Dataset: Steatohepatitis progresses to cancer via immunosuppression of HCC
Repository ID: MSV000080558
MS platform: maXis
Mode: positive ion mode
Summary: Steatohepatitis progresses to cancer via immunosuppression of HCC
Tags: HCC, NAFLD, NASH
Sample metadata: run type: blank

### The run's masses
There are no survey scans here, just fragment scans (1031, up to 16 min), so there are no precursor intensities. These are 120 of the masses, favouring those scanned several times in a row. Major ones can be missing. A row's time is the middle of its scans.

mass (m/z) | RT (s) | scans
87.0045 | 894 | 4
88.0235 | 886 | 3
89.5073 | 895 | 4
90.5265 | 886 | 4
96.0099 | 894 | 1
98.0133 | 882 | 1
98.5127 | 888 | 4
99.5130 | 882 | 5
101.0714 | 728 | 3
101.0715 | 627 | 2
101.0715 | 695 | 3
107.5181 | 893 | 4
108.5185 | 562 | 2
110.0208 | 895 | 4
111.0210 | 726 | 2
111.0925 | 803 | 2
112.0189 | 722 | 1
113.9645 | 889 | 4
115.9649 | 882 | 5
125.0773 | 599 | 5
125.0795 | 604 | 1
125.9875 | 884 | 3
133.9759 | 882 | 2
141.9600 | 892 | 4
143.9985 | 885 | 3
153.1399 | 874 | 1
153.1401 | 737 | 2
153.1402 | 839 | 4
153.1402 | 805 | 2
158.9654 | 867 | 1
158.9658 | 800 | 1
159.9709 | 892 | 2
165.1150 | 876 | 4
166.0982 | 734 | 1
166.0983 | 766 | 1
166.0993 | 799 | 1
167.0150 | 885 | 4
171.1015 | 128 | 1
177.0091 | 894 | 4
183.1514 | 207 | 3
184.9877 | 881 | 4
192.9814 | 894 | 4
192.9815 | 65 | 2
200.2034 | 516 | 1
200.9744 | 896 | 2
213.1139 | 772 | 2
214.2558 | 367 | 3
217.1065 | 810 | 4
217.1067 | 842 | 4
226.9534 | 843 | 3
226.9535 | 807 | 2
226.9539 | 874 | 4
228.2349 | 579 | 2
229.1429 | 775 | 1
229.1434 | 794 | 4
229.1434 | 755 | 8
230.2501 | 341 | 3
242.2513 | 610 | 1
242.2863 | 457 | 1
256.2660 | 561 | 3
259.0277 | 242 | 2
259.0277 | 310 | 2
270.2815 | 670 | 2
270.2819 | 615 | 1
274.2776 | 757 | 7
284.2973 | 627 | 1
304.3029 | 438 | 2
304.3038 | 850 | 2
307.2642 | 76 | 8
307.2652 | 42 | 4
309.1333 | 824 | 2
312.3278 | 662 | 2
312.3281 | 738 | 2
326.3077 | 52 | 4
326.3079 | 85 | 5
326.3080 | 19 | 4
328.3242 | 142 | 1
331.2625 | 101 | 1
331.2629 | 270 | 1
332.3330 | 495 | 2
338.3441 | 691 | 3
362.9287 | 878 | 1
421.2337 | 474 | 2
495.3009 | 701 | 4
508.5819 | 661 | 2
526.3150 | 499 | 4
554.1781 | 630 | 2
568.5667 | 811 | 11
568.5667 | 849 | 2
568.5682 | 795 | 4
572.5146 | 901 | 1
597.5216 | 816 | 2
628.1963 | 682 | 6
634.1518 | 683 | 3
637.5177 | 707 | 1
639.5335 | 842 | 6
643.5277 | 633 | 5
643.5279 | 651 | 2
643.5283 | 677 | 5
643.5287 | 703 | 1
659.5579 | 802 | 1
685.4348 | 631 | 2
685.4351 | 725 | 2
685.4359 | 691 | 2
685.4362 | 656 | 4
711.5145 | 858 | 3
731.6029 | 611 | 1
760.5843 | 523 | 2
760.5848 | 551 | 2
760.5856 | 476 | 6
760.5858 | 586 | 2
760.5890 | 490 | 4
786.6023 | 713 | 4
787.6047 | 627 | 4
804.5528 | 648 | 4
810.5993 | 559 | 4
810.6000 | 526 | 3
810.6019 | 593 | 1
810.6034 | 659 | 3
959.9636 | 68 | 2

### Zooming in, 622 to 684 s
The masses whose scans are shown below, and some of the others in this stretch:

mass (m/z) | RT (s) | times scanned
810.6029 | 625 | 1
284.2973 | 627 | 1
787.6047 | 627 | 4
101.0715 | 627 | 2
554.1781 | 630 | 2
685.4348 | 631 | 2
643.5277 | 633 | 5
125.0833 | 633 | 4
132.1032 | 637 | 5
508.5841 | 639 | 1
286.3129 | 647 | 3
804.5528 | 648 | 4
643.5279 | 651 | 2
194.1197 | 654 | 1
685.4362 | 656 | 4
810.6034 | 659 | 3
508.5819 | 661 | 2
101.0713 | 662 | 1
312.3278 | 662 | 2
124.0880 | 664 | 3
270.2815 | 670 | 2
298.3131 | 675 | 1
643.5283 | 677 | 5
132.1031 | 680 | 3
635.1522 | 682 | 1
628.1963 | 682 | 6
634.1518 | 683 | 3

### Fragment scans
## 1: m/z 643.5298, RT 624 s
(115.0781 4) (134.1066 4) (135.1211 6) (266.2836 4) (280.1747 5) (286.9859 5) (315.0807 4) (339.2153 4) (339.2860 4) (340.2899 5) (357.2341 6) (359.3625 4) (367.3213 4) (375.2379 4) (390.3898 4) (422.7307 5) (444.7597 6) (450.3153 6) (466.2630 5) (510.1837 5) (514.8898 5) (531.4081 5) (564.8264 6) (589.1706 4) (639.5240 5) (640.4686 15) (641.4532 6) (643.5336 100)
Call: Ion formula probably C41H71O5+. A better scan would help confirm this.

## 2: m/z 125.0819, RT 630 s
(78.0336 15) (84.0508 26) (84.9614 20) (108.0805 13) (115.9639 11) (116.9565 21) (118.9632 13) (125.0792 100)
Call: Ion formula probably C5H9N4+. A better scan would help confirm this.

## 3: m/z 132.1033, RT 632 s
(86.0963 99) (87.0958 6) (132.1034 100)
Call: Fragments with one fitting formula: 86.0963 C5H12N+. Possible markers: 86.0963 (leucine or isoleucine immonium). Candidate ion formulas, none certain: C6H14NO2+, score 0.18.

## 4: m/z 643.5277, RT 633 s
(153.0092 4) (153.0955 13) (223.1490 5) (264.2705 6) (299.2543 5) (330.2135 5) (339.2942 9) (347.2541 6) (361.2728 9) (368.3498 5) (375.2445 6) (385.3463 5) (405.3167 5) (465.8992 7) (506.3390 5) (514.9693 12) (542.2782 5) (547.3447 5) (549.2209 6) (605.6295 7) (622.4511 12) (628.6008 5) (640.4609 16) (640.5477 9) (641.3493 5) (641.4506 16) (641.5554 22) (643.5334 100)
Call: Ion formula probably C39H72NaO5+. A better scan would help confirm this.

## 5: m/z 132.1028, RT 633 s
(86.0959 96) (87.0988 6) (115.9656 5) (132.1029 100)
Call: [M+H]+ of C6H13NO2; a weak lead is Leucine, CC(C)CC(N)C(=O)O or something close to it. Confidence 0.52. Class: Carboxylic acids and derivatives.
Peak formulas, by exact mass:
132.1029: C6H14NO2+ (precursor)
86.0959: C5H12N+ loss of CH2O2

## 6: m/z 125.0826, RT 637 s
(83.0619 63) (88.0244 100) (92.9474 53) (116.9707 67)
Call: Ion formula probably C5H9N4+. A better scan would help confirm this.

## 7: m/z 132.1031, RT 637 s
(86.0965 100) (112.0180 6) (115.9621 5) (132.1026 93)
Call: Likely formula C6H13NO2 ([M+H]+, ion C6H14NO2+). Confidence 0.88. Class: Carboxylic acids and derivatives. A better scan would help confirm this.
Ranked candidates for C6H13NO2 [M+H]+:
0.35 Leucine, CC(C)CC(N)C(=O)O
0.10 Isoleucine, CCC(C)C(N)C(=O)O
0.55 none of these
Peak formulas, by exact mass:
132.1026: C6H14NO2+ (precursor)
86.0965: C5H12N+ loss of CH2O2

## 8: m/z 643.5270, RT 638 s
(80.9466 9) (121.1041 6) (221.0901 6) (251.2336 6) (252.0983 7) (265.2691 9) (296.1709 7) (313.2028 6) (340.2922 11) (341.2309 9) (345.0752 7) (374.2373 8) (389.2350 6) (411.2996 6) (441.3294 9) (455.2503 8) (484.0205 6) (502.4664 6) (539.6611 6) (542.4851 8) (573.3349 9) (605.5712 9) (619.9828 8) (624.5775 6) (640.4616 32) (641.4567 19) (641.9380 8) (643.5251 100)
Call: Ion formula probably C39H72NaO5+. A better scan would help confirm this.

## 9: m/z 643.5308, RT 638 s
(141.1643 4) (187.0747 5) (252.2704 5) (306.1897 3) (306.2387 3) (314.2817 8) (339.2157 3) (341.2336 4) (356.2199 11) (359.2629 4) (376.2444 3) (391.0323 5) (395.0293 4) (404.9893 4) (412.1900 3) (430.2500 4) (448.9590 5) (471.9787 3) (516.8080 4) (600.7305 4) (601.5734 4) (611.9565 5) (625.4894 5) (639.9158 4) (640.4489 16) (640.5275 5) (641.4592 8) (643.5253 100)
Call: Ion formula probably C39H72NaO5+. A better scan would help confirm this.

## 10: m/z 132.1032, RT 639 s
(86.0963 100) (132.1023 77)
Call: Likely formula C6H13NO2 ([M+H]+, ion C6H14NO2+). A better scan would help confirm this. Confidence 0.85.
Ranked candidates for C6H13NO2 [M+H]+:
0.24 Leucine, CC(C)CC(N)C(=O)O
0.76 none of these
Peak formulas, by exact mass:
132.1023: C6H14NO2+ (precursor)
86.0963: C5H12N+ loss of CH2O2

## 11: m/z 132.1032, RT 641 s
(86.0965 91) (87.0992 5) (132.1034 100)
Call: Mass differences fit CH2O2 to 86.0965. Fragments with one fitting formula: 86.0965 C5H12N+. Possible markers: 86.0965 (leucine or isoleucine immonium). Candidate ion formulas, none certain: C6H14NO2+, score 0.11.

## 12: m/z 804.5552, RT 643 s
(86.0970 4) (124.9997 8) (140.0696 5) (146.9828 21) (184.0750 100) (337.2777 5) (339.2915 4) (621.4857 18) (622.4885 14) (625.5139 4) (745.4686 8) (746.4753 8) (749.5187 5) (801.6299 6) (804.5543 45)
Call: Probably PC 38:7, C46H78NO8P, as [M+H]+. Confidence 0.90.
Peak formulas, by exact mass:
804.5543: C46H79NO8P+ (precursor)
746.4753: C42H69NO8P+ loss of C4H10
146.9828: C4H4O4P+
140.0696: C7H10NO2+
124.9997: C2H6O4P+
86.0970: C5H12N+

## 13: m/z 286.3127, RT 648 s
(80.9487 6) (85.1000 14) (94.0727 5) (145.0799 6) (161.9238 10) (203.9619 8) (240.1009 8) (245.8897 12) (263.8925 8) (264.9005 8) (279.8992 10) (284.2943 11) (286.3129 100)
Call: Ion formula probably C18H40NO+. A better scan would help confirm this.

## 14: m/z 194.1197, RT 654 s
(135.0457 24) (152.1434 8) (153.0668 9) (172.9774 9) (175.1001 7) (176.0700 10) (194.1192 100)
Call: Composition C11H16NO2+; not identified further. A better scan would help confirm this.

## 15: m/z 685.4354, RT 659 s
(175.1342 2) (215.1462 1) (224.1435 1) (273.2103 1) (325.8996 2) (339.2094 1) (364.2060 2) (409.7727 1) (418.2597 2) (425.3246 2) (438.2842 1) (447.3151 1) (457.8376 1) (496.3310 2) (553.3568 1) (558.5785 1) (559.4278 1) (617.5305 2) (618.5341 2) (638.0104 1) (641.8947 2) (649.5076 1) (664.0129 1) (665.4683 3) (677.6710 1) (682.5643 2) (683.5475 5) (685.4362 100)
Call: Composition C42H63NaO4P+; not identified further. Another ion of the same compound would help confirm this.

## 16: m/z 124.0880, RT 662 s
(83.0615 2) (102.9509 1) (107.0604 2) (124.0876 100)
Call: Ion formula probably C6H10N3+. Confidence 0.72.
Peak formulas, by exact mass:
124.0876: C6H10N3+ (precursor)
107.0604: C6H7N2+ loss of NH3
83.0615: C4H7N2+ loss of C2H3N

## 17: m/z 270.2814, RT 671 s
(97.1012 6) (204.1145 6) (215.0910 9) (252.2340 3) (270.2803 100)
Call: Ion formula probably C17H36NO+. A better scan would help confirm this.

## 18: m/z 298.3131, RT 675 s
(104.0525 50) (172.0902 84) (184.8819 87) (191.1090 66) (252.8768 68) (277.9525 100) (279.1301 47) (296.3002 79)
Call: Ion formula probably C19H40NO+. A better scan would help confirm this.

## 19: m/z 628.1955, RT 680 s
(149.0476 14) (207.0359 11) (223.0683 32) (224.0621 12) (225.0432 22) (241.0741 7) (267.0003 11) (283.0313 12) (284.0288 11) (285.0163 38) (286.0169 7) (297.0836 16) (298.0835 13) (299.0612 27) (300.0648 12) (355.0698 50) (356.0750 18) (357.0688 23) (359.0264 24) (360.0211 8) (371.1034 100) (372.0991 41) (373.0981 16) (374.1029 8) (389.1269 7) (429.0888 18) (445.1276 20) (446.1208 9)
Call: Reads as siloxane background ion. Confidence 0.95.

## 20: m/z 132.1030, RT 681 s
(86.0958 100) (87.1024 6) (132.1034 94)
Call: Fragments with one fitting formula: 86.0958 C5H12N+. Possible markers: 86.0958 (leucine or isoleucine immonium). Candidate ion formulas, none certain: C6H14NO2+, score 0.20.

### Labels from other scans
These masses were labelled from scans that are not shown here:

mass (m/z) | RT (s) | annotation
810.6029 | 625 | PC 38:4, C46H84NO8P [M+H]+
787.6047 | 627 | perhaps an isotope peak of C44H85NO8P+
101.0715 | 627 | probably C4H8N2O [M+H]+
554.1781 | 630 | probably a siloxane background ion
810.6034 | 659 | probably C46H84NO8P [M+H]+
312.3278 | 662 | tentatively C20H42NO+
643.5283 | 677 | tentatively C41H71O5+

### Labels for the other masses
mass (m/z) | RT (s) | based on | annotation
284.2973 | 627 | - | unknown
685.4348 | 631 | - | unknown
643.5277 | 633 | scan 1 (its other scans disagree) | tentatively C41H71O5+
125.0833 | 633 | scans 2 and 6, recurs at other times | tentatively C5H9N4+ (perhaps background, or a peak's tail)
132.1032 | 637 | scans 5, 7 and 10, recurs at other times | tentatively Leucine or an isomer, C6H13NO2 [M+H]+ (perhaps background, or a peak's tail)
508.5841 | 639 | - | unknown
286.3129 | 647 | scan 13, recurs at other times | tentatively C18H40NO+ (perhaps background, or a peak's tail)
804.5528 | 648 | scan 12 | likely PC 38:7, C46H78NO8P [M+H]+
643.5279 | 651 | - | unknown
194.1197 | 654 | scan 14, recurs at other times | probably C11H16NO2+ (perhaps background, or a peak's tail)
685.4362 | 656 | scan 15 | probably C42H63NaO4P+
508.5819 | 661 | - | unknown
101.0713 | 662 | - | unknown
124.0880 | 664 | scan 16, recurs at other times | tentatively C6H10N3+ (perhaps background, or a peak's tail)
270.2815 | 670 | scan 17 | tentatively C17H36NO+
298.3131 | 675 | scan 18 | tentatively C19H40NO+
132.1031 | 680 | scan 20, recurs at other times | unknown (perhaps background, or a peak's tail)
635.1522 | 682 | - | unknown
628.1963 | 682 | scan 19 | probably a siloxane background ion
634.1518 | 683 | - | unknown